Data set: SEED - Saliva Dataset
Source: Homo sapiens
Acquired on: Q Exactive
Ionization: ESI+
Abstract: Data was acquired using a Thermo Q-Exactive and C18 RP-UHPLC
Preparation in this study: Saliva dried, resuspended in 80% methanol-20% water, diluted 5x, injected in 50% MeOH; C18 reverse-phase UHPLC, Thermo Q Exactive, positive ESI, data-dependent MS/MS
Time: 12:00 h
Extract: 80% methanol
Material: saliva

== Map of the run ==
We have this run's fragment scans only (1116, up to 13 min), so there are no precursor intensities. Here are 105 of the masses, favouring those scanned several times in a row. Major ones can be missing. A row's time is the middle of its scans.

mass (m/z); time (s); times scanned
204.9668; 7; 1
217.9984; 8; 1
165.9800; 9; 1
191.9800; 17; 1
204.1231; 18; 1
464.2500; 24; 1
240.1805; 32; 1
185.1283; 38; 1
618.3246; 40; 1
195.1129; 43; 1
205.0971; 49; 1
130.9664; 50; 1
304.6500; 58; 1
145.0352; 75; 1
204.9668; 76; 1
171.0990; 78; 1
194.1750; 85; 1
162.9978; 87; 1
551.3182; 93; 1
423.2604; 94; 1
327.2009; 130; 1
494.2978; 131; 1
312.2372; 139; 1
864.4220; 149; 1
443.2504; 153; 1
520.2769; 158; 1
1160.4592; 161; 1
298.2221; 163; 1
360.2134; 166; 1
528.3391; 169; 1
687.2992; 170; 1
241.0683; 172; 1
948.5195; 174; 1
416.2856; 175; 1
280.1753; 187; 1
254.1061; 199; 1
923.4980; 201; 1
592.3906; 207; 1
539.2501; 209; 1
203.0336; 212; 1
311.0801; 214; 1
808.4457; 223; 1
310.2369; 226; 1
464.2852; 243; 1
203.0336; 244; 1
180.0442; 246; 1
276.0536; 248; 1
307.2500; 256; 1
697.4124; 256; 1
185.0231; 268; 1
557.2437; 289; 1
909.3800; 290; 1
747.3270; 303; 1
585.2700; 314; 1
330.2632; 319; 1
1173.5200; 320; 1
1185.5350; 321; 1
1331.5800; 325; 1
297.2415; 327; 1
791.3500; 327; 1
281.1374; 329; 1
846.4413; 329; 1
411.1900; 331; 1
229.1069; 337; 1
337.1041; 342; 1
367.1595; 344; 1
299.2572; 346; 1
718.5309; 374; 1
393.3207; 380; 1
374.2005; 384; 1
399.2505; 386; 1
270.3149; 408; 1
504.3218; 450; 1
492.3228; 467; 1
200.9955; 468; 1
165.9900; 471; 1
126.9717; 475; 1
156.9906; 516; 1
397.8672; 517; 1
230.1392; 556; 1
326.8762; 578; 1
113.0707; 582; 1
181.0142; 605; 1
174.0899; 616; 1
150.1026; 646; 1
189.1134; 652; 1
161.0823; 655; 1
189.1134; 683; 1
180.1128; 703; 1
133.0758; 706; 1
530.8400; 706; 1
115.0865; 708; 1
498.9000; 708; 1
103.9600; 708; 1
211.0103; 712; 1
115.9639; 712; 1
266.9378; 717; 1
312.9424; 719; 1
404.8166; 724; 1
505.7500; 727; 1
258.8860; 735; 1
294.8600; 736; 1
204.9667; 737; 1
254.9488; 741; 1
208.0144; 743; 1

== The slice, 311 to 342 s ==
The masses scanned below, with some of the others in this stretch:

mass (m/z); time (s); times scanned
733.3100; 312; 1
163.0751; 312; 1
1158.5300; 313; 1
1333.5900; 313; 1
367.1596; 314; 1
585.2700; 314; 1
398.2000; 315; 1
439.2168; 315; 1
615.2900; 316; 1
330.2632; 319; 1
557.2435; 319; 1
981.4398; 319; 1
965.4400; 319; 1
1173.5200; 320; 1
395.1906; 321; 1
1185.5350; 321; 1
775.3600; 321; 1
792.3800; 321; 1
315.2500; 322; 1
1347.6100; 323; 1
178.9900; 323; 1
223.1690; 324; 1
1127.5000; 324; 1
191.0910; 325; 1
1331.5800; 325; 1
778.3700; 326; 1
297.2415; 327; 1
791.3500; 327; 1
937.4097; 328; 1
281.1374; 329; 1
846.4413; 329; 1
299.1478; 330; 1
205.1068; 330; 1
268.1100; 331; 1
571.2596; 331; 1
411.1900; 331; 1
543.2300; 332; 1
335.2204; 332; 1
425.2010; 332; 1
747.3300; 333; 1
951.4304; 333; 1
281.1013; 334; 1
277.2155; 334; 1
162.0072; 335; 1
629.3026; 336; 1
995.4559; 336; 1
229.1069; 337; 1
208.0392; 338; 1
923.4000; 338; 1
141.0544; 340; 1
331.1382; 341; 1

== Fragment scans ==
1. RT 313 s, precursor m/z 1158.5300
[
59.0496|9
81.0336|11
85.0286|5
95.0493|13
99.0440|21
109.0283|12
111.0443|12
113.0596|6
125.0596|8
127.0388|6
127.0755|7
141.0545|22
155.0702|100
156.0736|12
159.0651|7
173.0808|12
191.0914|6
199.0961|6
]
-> Tentative composition C48H88NO30+. Estimated probability 0.58.
Fragment ions: 199.0961 C10H15O4+; 191.0914 C8H15O5+; 173.0808 C8H13O4+; 159.0651 C7H11O4+; 155.0702 C8H11O3+; 141.0545 C7H9O3+; 127.0755 C7H11O2+; 127.0388 C6H7O3+; 125.0596 C7H9O2+; 113.0596 C6H9O2+; 111.0443 C6H7O2+; 109.0283 C6H5O2+; 99.0440 C5H7O2+; 95.0493 C6H7O+; 85.0286 C4H5O2+; 81.0336 C5H5O+; 59.0496 C3H7O+

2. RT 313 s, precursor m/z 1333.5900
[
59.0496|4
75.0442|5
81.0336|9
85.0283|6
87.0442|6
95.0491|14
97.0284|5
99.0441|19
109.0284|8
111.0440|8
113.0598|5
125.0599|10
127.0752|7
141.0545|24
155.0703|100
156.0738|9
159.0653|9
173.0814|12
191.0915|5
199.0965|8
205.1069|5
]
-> Small ions: 125.0599 C7H9O2+, 87.0442 C4H7O2+, 85.0283 C4H5O2+, 81.0336 C5H5O+.

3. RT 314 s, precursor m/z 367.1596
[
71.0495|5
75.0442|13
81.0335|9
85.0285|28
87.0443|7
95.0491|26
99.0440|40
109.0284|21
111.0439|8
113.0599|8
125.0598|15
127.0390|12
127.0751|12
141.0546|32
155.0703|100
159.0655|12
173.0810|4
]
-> Tentative composition C15H27O10+. Estimated probability 0.88.
Fragment ions: 173.0810 C8H13O4+; 159.0655 C7H11O4+; 155.0703 C8H11O3+; 141.0546 C7H9O3+; 127.0751 C7H11O2+; 127.0390 C6H7O3+; 125.0598 C7H9O2+; 113.0599 C6H9O2+; 111.0439 C6H7O2+; 109.0284 C6H5O2+; 99.0440 C5H7O2+; 95.0491 C6H7O+; 87.0443 C4H7O2+; 85.0285 C4H5O2+; 81.0335 C5H5O+; 75.0442 C3H7O2+; 71.0495 C4H7O+

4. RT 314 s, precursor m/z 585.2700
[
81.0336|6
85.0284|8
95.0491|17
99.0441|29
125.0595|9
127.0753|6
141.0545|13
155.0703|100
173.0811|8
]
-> Formula candidates: C32H41O10+ 0.51. If right, neutral C32H40O10, [M+H]+. If C32H41O10+: peaks explained: 173.0811 C8H13O4+, 155.0703 C8H11O3+, 141.0545 C7H9O3+, 127.0753 C7H11O2+, 125.0595 C7H9O2+, 99.0441 C5H7O2+, 95.0491 C6H7O+, 85.0284 C4H5O2+, 81.0336 C5H5O+.

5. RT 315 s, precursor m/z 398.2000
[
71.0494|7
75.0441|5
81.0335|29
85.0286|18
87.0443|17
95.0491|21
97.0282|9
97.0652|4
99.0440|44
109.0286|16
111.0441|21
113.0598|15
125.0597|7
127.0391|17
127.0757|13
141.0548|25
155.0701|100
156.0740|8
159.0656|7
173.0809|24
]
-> Ion C16H32NO10+, likely [M+NH4]+ of C16H28O10; structure open. Estimated probability 0.82.
Fragment ions: 173.0809 C8H13O4+; 159.0656 C7H11O4+; 155.0701 C8H11O3+; 141.0548 C7H9O3+; 127.0757 C7H11O2+; 127.0391 C6H7O3+; 125.0597 C7H9O2+; 113.0598 C6H9O2+; 111.0441 C6H7O2+; 109.0286 C6H5O2+; 99.0440 C5H7O2+; 97.0652 C6H9O+; 97.0282 C5H5O2+; 95.0491 C6H7O+; 87.0443 C4H7O2+; 85.0286 C4H5O2+; 81.0335 C5H5O+; 75.0441 C3H7O2+; 71.0494 C4H7O+

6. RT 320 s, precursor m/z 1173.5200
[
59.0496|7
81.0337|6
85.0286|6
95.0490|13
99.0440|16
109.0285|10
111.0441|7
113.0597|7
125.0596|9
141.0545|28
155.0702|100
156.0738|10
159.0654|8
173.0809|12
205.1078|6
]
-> Small ions: 85.0286 C4H5O2+, 81.0337 C5H5O+, 59.0496 C3H7O+.

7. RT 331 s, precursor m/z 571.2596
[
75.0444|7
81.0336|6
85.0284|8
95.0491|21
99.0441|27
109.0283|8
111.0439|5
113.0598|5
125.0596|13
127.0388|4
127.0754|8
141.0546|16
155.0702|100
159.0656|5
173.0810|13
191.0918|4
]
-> Tentative composition C24H43O15+. Estimated probability 0.82.
Fragment ions: 191.0918 C8H15O5+; 173.0810 C8H13O4+; 159.0656 C7H11O4+; 155.0702 C8H11O3+; 141.0546 C7H9O3+; 127.0754 C7H11O2+; 127.0388 C6H7O3+; 125.0596 C7H9O2+; 113.0598 C6H9O2+; 111.0439 C6H7O2+; 109.0283 C6H5O2+; 99.0441 C5H7O2+; 95.0491 C6H7O+; 85.0284 C4H5O2+; 81.0336 C5H5O+; 75.0444 C3H7O2+

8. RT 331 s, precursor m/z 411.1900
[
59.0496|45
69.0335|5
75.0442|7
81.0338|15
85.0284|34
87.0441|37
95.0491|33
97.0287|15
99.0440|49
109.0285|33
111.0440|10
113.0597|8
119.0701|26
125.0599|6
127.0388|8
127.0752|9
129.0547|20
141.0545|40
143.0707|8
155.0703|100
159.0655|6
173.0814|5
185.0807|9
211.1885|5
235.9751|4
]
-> Small ions: 143.0707 C7H11O3+, 125.0599 C7H9O2+, 119.0701 C5H11O3+, 97.0287 C5H5O2+, 87.0441 C4H7O2+, 85.0284 C4H5O2+, 81.0338 C5H5O+, 75.0442 C3H7O2+, 59.0496 C3H7O+. Formula candidates: C23H27N2O5+ 0.16.

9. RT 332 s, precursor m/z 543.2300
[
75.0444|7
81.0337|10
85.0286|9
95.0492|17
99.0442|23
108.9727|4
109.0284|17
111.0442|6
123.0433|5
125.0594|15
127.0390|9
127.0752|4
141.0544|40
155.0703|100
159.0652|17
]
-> Small ions: 85.0286 C4H5O2+, 81.0337 C5H5O+, 75.0444 C3H7O2+.

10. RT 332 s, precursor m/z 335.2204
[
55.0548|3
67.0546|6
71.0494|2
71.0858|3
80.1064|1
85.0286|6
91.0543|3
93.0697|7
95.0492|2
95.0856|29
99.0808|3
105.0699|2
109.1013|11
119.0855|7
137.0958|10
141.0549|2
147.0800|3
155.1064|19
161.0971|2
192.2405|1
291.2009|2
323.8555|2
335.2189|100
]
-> Formula candidates: C20H31O4+ 0.63. If C20H31O4+: assigned ions: 161.0971 C11H13O+, 155.1064 C9H15O2+, 147.0800 C10H11O+, 141.0549 C7H9O3+, 137.0958 C9H13O+, 119.0855 C9H11+, 109.1013 C8H13+, 105.0699 C8H9+, 99.0808 C6H11O+, 95.0856 C7H11+, 95.0492 C6H7O+, 93.0697 C7H9+, 91.0543 C7H7+, 85.0286 C4H5O2+, 71.0858 C5H11+, 71.0494 C4H7O+, 67.0546 C5H7+, 55.0548 C4H7+.

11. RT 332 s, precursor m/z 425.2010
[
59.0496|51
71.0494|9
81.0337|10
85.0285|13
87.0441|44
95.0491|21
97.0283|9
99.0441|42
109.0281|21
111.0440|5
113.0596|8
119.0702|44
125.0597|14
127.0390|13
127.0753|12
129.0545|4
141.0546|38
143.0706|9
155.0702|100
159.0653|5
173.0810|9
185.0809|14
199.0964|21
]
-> Tentative composition C18H33O11+. Estimated probability 0.71.
Fragment ions: 199.0964 C10H15O4+; 185.0809 C9H13O4+; 173.0810 C8H13O4+; 159.0653 C7H11O4+; 155.0702 C8H11O3+; 143.0706 C7H11O3+; 141.0546 C7H9O3+; 129.0545 C6H9O3+; 127.0753 C7H11O2+; 127.0390 C6H7O3+; 125.0597 C7H9O2+; 119.0702 C5H11O3+; 113.0596 C6H9O2+; 111.0440 C6H7O2+; 109.0281 C6H5O2+; 99.0441 C5H7O2+; 97.0283 C5H5O2+; 95.0491 C6H7O+; 87.0441 C4H7O2+; 85.0285 C4H5O2+; 81.0337 C5H5O+; 71.0494 C4H7O+; 59.0496 C3H7O+

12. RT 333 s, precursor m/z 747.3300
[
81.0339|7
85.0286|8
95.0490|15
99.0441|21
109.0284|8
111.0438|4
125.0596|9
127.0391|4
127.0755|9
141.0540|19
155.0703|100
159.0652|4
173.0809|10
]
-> Small ions: 127.0755 C7H11O2+, 85.0286 C4H5O2+, 81.0339 C5H5O+. Formula candidates: C49H47O7+ 0.20.

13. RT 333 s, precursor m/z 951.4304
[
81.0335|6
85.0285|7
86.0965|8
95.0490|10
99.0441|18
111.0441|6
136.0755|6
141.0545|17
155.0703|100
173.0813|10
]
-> Small ions: 86.0965 C5H12N+, 85.0285 C4H5O2+.

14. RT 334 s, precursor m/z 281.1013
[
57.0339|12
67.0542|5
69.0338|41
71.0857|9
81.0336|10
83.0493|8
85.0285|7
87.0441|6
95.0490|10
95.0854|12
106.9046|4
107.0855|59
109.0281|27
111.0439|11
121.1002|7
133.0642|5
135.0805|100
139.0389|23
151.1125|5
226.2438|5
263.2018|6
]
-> Tentative composition C14H17O6+. Estimated probability 0.81.
Fragment ions: 151.1125 C10H15O+; 139.0389 C7H7O3+; 135.0805 C9H11O+; 133.0642 C9H9O+; 111.0439 C6H7O2+; 109.0281 C6H5O2+; 107.0855 C8H11+; 95.0854 C7H11+; 95.0490 C6H7O+; 87.0441 C4H7O2+; 85.0285 C4H5O2+; 83.0493 C5H7O+; 81.0336 C5H5O+; 71.0857 C5H11+; 69.0338 C4H5O+; 67.0542 C5H7+; 57.0339 C3H5O+

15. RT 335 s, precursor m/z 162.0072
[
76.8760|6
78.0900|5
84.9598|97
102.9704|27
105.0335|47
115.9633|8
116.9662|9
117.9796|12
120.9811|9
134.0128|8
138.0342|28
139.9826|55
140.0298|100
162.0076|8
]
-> Likely inorganic or metal-containing ion. This scan alone may not settle the call. Estimated probability 0.78.

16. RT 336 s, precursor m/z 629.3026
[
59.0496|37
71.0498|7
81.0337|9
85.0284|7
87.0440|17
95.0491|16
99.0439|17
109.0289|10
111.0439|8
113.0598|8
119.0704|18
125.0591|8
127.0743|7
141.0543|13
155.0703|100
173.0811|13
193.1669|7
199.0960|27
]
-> Small ions: 119.0704 C5H11O3+, 109.0289 C6H5O2+, 87.0440 C4H7O2+, 85.0284 C4H5O2+, 81.0337 C5H5O+, 71.0498 C4H7O+, 59.0496 C3H7O+.

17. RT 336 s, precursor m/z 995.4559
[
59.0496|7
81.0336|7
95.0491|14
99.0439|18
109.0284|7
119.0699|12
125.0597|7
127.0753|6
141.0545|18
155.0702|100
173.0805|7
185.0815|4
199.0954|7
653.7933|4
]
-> Small ions: 119.0699 C5H11O3+, 81.0336 C5H5O+, 59.0496 C3H7O+.

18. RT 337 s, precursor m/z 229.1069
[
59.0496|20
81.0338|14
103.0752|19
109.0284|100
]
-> Likely 5-[2-(2-methoxyethoxy)ethoxymethyl]furan-2-carbaldehyde, COCCOCCOCc1ccc(C=O)o1 (C11H16O5, [M+H]+). Estimated probability 0.76.
Fragment ions: 109.0284 C6H5O2+; 103.0752 C5H11O2+; 81.0338 C5H5O+; 59.0496 C3H7O+
Ranked candidates for C11H16O5 [M+H]+: 5-[2-(2-methoxyethoxy)ethoxymethyl]furan-2-carbaldehyde, COCCOCCOCc1ccc(C=O)o1: 76%; other: 24%

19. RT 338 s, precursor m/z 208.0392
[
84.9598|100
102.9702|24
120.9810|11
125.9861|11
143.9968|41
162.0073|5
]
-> Probably not a sample metabolite as such: calcium adduct ion, CaC7H10N3O2+. Estimated probability 0.80.

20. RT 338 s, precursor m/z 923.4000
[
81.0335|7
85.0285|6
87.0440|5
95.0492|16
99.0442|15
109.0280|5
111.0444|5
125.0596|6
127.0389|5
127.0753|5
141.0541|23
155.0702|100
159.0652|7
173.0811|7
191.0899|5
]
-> Small ions: 111.0444 C6H7O2+, 87.0440 C4H7O2+, 85.0285 C4H5O2+.

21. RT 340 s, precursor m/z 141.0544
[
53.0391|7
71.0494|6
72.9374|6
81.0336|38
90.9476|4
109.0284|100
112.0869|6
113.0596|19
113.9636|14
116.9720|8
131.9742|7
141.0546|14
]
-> Ion C7H9O3+, likely [M+H]+ of C7H8O3; structure open. Estimated probability 0.81.
Fragment ions: 141.0546 C7H9O3+ (precursor); 113.0596 C6H9O2+ (loss of CO); 109.0284 C6H5O2+ (loss of CH4O); 81.0336 C5H5O+ (loss of C2H4O2); 71.0494 C4H7O+ (loss of C3H2O2); 53.0391 C4H5+ (loss of C3H4O3)

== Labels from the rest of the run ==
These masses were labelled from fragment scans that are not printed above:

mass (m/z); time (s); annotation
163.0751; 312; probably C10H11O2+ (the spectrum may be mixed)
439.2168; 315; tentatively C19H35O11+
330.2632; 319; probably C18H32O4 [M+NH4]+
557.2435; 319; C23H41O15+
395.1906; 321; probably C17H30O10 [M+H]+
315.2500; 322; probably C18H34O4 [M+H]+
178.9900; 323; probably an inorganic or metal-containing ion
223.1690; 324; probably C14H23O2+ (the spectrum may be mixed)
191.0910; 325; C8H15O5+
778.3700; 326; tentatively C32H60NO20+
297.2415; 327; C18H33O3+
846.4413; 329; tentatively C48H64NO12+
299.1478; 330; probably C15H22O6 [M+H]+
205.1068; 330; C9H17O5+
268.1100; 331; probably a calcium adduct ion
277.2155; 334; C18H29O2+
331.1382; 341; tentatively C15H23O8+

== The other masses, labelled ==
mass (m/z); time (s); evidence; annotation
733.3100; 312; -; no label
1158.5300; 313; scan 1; tentatively C48H88NO30+
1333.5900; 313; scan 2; no label
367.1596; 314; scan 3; tentatively C15H27O10+
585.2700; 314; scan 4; no label
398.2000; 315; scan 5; probably C16H28O10 [M+NH4]+
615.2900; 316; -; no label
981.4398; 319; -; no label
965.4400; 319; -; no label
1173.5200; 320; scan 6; no label
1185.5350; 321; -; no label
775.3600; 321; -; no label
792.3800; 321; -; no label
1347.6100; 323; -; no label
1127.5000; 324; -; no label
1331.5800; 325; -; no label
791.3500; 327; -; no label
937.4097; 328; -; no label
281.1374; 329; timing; probably [M+H-H2O]+ of the molecule that gives 299.1478 (C15H22O6)
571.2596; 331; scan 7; tentatively C24H43O15+
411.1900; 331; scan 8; no label
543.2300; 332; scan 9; no label
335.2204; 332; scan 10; no label
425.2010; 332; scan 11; tentatively C18H33O11+
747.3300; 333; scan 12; no label
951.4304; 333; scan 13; no label
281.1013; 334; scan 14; tentatively C14H17O6+
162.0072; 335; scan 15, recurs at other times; probably an inorganic or metal-containing ion (perhaps background, or a peak's tail)
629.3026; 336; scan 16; no label
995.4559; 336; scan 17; no label
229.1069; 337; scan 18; likely 5-[2-(2-methoxyethoxy)ethoxymethyl]furan-2-carbaldehyde, C11H16O5 [M+H]+
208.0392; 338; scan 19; probably a calcium adduct ion
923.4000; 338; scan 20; no label
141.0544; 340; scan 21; probably C7H8O3 [M+H]+

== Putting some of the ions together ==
- At 330 s, 2 masses probably come from one molecule, C15H22O6: 299.1478 [M+H]+ and 281.1374 [M+H-H2O]+.